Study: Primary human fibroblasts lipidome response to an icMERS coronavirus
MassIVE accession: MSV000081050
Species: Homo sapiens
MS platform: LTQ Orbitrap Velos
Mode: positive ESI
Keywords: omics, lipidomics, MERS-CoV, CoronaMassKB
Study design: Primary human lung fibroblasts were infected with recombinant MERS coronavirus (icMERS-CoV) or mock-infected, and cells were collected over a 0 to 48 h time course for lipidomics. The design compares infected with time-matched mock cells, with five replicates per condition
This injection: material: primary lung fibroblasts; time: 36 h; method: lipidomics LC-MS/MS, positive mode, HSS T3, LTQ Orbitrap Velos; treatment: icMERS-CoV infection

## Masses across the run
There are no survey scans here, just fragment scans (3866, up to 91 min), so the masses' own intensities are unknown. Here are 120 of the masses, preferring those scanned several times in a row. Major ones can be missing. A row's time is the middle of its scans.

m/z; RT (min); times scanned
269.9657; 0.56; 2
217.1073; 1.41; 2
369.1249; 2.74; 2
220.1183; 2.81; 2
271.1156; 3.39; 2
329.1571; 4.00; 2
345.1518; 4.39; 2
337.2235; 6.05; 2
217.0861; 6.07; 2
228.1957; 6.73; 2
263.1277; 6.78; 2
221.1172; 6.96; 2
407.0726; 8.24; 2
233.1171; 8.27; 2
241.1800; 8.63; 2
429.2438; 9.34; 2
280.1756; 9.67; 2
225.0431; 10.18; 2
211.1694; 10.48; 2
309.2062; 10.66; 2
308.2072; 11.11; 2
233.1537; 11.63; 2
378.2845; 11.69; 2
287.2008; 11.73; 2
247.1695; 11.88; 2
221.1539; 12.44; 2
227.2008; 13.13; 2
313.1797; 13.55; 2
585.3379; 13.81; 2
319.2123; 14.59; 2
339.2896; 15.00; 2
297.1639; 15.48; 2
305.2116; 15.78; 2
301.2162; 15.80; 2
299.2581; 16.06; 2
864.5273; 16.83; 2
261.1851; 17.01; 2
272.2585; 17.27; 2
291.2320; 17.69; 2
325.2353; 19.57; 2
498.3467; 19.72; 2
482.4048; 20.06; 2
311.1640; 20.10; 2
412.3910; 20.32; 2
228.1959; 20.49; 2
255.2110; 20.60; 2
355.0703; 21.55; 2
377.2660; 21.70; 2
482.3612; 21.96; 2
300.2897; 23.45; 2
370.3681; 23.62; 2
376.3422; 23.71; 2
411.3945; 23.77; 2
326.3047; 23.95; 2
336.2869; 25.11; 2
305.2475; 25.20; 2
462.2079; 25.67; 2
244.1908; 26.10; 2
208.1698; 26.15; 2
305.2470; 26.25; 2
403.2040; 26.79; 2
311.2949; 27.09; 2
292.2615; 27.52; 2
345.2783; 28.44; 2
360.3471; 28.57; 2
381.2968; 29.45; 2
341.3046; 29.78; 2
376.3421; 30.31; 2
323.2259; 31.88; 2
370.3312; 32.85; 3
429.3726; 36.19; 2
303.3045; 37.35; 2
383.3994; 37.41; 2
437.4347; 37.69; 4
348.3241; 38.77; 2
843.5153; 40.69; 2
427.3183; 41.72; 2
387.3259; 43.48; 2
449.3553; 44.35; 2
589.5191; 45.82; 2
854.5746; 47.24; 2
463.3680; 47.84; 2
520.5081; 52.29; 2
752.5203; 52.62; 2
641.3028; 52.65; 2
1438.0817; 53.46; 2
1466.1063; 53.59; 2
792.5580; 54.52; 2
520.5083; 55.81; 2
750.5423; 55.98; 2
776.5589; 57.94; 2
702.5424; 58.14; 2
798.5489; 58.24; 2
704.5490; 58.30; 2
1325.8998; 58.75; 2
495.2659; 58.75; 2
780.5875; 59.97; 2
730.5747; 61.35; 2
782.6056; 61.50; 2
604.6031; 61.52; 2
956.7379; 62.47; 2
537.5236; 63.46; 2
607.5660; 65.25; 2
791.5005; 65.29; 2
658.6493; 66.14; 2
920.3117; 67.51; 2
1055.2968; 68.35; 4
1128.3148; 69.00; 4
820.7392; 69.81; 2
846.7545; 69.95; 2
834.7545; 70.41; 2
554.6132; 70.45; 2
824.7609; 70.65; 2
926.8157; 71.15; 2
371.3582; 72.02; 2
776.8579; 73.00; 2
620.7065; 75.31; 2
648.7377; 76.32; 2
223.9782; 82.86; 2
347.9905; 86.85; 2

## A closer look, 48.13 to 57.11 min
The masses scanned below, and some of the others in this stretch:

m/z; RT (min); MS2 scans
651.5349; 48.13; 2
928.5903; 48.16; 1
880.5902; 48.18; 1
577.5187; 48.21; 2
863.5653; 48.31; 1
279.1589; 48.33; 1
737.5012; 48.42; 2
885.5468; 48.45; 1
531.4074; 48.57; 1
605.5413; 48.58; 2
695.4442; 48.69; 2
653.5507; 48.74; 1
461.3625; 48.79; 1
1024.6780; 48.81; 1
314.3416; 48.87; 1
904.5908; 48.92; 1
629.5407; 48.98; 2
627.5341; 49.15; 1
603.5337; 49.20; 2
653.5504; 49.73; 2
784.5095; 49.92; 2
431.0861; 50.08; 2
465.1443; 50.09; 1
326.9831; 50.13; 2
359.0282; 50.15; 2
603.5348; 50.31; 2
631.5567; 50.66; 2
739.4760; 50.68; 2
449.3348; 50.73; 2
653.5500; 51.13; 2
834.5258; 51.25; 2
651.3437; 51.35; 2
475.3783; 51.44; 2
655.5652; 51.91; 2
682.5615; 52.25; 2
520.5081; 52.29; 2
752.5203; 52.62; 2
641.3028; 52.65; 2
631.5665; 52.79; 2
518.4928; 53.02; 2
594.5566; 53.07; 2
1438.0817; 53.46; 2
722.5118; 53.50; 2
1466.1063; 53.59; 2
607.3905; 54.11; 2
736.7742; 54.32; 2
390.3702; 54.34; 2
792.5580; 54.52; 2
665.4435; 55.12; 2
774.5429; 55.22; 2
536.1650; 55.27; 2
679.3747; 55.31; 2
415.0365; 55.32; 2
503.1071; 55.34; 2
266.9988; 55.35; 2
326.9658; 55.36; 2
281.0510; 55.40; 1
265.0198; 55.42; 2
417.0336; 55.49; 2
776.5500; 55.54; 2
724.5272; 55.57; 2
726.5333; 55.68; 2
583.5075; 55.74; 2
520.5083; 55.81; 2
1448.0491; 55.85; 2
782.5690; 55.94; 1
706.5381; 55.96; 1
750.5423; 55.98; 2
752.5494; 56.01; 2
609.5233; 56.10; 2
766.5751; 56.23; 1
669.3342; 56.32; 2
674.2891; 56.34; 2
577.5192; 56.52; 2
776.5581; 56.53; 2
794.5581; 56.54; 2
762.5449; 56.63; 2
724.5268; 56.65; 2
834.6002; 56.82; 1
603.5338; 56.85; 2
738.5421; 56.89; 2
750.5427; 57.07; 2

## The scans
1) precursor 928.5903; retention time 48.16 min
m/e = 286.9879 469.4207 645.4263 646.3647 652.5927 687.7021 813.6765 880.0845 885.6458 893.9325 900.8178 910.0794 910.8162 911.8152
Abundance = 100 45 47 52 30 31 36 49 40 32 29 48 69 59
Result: Tentative composition C49H87NO13P+. A better scan would help confirm this. Some main peaks are unassigned, so the spectrum may be mixed.

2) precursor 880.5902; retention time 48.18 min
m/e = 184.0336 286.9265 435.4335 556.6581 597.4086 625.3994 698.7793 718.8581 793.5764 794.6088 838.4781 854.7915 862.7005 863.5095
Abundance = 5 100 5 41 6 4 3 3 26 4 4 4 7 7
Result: Tentative composition C45H87NO13P+. Another ion of the same compound would help confirm this. Some main peaks are unassigned, so the spectrum may be mixed.

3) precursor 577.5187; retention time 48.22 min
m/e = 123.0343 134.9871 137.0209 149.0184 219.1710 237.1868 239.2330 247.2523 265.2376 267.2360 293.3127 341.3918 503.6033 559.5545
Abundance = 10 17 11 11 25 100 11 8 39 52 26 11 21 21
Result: Composition C37H69O4+; not identified further. A better scan would help confirm this.

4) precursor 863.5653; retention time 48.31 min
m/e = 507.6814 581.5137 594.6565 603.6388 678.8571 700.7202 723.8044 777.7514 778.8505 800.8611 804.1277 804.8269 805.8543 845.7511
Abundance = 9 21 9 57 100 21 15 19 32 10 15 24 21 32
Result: Tentative composition C45H84O13P+. Another ion of the same compound would help confirm this. Some main peaks are unassigned, so the spectrum may be mixed.

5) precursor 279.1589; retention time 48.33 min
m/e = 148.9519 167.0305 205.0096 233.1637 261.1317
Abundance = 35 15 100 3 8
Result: Composition C16H23O4+; not identified further. A better scan would help confirm this. Some main peaks are unassigned, so the spectrum may be mixed.

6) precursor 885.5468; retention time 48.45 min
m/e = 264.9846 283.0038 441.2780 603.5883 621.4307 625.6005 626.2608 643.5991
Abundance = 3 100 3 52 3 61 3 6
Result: Tentative composition C45H83NaO13P+. A better scan would help confirm this.

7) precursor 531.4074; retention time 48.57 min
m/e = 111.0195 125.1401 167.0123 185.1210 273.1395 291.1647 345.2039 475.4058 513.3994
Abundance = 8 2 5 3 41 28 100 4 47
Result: Tentative composition C30H59O5S+. A better scan would help confirm this. Some main peaks are unassigned, so the spectrum may be mixed.

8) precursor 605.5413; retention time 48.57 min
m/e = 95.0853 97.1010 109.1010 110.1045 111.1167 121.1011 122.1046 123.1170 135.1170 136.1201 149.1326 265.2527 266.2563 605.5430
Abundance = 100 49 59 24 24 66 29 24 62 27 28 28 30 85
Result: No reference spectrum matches. Tentative formulas, best first: C41H69N2O+, score 0.09. Fragments with one fitting formula: 149.1326 C11H17+, 135.1170 C10H15+, 123.1170 C9H15+, 121.1011 C9H13+, 111.1167 C8H15+, 109.1010 C8H13+, 97.1010 C7H13+, 95.0853 C7H11+.

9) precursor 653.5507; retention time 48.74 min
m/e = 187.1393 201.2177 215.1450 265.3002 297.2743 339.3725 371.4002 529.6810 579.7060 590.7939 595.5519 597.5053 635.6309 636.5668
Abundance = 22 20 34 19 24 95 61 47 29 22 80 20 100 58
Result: Composition C43H73O4+; not identified further. A better scan would help confirm this. Some main peaks are unassigned, so the spectrum may be mixed.

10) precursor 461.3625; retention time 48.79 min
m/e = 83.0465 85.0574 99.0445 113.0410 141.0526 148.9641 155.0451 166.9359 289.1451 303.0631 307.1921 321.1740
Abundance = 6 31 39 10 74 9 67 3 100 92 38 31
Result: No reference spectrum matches. No formula scored well. Fragments with one fitting formula: 155.0451 C6H7N2O3+, 99.0445 C5H7O2+.

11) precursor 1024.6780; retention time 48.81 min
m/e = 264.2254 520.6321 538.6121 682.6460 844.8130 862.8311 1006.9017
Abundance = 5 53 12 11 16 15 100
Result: Tentative composition C52H98NO18+. A better scan would help confirm this. Some main peaks are unassigned, so the spectrum may be mixed.

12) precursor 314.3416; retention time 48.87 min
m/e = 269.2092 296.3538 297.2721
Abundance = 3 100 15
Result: Tentative composition C20H44NO+. Some main peaks are unassigned, so the spectrum may be mixed.

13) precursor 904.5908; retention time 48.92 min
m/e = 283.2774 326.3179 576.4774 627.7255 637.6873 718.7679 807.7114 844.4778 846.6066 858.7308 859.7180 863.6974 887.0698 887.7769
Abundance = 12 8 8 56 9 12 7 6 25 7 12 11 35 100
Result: Tentative composition C47H87NO13P+. Some main peaks are unassigned, so the spectrum may be mixed.

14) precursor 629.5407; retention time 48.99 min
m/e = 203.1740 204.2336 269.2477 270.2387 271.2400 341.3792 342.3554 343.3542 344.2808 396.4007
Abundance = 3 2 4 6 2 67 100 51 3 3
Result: Tentative composition C41H71O4+. The selected precursor is its M+2 isotope peak.

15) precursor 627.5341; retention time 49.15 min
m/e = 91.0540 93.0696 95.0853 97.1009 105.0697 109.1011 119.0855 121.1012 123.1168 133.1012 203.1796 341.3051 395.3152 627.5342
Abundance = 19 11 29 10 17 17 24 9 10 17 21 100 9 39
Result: Tentative composition C41H71O4+.
Fragment ions: 627.5342 = C41H71O4+ (precursor); 395.3152 = C24H43O4+; 341.3051 = C21H41O3+; 203.1796 = C15H23+; 133.1012 = C10H13+; 123.1168 = C9H15+; 121.1012 = C9H13+; 119.0855 = C9H11+; 109.1011 = C8H13+; 105.0697 = C8H9+; 97.1009 = C7H13+; 95.0853 = C7H11+; 93.0696 = C7H9+; 91.0540 = C7H7+

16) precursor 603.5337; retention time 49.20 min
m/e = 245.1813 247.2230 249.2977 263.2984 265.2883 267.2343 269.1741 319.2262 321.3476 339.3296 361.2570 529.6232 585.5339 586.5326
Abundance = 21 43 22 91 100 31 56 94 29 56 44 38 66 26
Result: Tentative composition C39H71O4+.

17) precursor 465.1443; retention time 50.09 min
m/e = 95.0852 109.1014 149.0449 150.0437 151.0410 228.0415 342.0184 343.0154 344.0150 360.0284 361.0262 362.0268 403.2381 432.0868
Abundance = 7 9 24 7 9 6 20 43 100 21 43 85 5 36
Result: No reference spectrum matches. No formula scored well. Fragments with one fitting formula: 109.1014 C8H13+, 95.0852 C7H11+.

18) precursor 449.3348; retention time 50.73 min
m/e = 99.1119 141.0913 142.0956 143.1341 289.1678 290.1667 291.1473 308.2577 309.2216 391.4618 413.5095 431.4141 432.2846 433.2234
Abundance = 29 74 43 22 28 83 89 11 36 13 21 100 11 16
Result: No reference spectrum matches. No formula scored well. Fragments with one fitting formula: 141.0913 C8H13O2+.

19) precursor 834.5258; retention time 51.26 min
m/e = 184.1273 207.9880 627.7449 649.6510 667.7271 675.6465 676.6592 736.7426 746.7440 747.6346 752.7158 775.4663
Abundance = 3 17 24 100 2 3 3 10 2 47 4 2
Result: Composition C44H78NNaO10P+; not identified further. Another ion of the same compound would help confirm this. Some main peaks are unassigned, so the spectrum may be mixed.

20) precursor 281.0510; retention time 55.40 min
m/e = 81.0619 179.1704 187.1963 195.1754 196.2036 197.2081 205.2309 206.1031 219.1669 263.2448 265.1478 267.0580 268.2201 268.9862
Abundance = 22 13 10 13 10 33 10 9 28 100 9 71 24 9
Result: Tentative composition C12H14N2O2PS+. Another ion of the same compound would help confirm this. Some main peaks are unassigned, so the spectrum may be mixed.

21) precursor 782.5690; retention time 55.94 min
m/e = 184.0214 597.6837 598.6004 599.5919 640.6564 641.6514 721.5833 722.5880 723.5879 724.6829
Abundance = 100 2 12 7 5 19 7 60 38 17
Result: Tentative composition C44H81NO8P+.

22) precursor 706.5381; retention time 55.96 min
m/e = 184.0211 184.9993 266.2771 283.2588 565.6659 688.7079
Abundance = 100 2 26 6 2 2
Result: Tentative composition C38H77NO8P+.

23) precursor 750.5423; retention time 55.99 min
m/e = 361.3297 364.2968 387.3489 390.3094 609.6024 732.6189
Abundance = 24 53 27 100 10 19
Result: Composition C43H77NO7P+; not identified further. A better scan would help confirm this.

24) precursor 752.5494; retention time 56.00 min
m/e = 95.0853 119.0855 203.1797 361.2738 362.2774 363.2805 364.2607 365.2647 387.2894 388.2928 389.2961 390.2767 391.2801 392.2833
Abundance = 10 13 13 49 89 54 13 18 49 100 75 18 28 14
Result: Composition C43H77NO7P+; not identified further. Estimated probability 0.90. Class: Glycerophospholipids. The selected precursor is its M+2 isotope peak.

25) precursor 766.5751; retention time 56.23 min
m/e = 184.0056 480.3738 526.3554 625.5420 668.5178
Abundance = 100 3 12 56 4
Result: Tentative composition C44H81NO7P+.

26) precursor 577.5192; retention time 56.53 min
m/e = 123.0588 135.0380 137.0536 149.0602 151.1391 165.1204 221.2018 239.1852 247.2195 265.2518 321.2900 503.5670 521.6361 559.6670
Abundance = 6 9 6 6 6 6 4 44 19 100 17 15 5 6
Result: Tentative composition C37H69O4+. Estimated probability 0.85.
Fragment ions: 265.2518 = C18H33O+; 149.0602 = C9H9O2+

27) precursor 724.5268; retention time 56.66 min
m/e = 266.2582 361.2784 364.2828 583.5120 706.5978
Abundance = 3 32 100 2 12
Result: Tentative composition C41H75NO7P+. A better scan would help confirm this.

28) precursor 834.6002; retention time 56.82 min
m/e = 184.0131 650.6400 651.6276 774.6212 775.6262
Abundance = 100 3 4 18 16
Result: Tentative composition C48H85NO8P+. Estimated probability 0.76.

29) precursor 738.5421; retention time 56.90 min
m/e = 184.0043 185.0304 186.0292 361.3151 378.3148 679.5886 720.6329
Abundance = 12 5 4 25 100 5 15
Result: C42H77NO7P+; most likely C42H76NO7P as [M+H]+. No structure assigned. Estimated probability 0.82. Class: Glycerophospholipids. A better scan would help confirm this.
Fragment ions: 378.3148 = C27H40N+

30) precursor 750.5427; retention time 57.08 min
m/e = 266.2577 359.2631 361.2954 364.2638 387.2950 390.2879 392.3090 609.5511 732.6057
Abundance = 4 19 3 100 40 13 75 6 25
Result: Composition C43H77NO7P+; not identified further. Estimated probability 0.95. Class: Glycerophospholipids. A better scan would help confirm this.
Fragment ions: 364.2638 = C25H34NO+

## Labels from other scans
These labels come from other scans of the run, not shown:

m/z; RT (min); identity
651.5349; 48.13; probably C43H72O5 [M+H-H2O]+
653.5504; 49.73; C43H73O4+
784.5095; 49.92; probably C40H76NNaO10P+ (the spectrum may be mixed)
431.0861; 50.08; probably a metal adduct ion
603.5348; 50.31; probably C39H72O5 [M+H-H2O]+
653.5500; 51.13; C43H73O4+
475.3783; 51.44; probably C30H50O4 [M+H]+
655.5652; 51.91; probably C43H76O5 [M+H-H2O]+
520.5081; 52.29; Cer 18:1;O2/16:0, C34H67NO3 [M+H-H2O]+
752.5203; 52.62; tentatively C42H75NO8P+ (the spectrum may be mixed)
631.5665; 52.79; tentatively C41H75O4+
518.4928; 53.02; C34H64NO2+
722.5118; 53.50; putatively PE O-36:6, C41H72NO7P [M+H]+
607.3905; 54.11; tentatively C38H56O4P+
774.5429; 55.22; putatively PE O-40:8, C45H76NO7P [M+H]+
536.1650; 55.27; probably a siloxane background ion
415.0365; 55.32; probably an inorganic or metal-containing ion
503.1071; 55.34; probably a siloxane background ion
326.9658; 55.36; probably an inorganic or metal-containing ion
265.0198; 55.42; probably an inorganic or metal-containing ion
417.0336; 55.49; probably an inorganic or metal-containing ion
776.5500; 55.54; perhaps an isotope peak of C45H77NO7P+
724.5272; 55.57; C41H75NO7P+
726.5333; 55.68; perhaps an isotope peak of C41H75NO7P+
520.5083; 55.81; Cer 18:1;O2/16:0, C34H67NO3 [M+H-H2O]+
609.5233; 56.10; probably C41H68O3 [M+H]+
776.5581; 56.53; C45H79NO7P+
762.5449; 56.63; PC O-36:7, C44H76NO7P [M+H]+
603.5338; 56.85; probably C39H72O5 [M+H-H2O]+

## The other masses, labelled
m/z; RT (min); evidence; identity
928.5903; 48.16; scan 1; tentatively C49H87NO13P+ (the spectrum may be mixed)
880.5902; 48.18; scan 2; tentatively C45H87NO13P+ (the spectrum may be mixed)
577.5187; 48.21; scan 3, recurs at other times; probably C37H69O4+ (perhaps background, or a peak's tail)
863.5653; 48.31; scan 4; tentatively C45H84O13P+ (the spectrum may be mixed)
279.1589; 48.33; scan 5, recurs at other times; probably C16H23O4+ (the spectrum may be mixed) (perhaps background, or a peak's tail)
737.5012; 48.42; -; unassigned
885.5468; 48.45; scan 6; tentatively C45H83NaO13P+
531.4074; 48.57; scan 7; tentatively C30H59O5S+ (the spectrum may be mixed)
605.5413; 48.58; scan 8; unassigned
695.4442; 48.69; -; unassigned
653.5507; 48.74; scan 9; probably C43H73O4+ (the spectrum may be mixed)
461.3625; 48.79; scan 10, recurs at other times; unassigned (perhaps background, or a peak's tail)
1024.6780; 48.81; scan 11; tentatively C52H98NO18+ (the spectrum may be mixed)
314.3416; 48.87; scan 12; tentatively C20H44NO+ (the spectrum may be mixed)
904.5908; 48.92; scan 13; tentatively C47H87NO13P+ (the spectrum may be mixed)
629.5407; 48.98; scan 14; perhaps an isotope peak of C41H71O4+
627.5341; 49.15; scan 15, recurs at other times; tentatively C41H71O4+ (perhaps background, or a peak's tail)
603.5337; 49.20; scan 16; tentatively C39H71O4+
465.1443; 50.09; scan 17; unassigned
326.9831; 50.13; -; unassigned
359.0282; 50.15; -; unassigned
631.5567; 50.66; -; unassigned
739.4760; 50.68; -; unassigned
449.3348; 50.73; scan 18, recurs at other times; unassigned (perhaps background, or a peak's tail)
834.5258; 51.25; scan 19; probably C44H78NNaO10P+ (the spectrum may be mixed)
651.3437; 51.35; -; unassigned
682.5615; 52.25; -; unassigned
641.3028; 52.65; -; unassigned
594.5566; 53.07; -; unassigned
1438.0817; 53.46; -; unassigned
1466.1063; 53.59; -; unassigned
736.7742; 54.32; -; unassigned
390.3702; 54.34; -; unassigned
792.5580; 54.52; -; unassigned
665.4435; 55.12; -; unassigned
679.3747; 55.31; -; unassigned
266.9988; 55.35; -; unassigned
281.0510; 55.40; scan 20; tentatively C12H14N2O2PS+ (the spectrum may be mixed)
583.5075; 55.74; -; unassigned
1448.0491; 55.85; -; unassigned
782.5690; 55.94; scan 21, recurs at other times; tentatively C44H81NO8P+ (perhaps background, or a peak's tail)
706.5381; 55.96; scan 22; tentatively C38H77NO8P+
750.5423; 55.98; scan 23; probably C43H77NO7P+
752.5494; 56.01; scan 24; perhaps an isotope peak of C43H77NO7P+
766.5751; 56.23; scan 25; tentatively C44H81NO7P+
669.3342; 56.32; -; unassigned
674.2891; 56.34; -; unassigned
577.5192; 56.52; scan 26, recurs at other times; tentatively C37H69O4+ (perhaps background, or a peak's tail)
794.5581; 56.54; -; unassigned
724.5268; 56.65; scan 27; tentatively C41H75NO7P+
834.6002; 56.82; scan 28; tentatively C48H85NO8P+
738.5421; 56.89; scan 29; probably C42H76NO7P [M+H]+
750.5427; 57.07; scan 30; probably C43H77NO7P+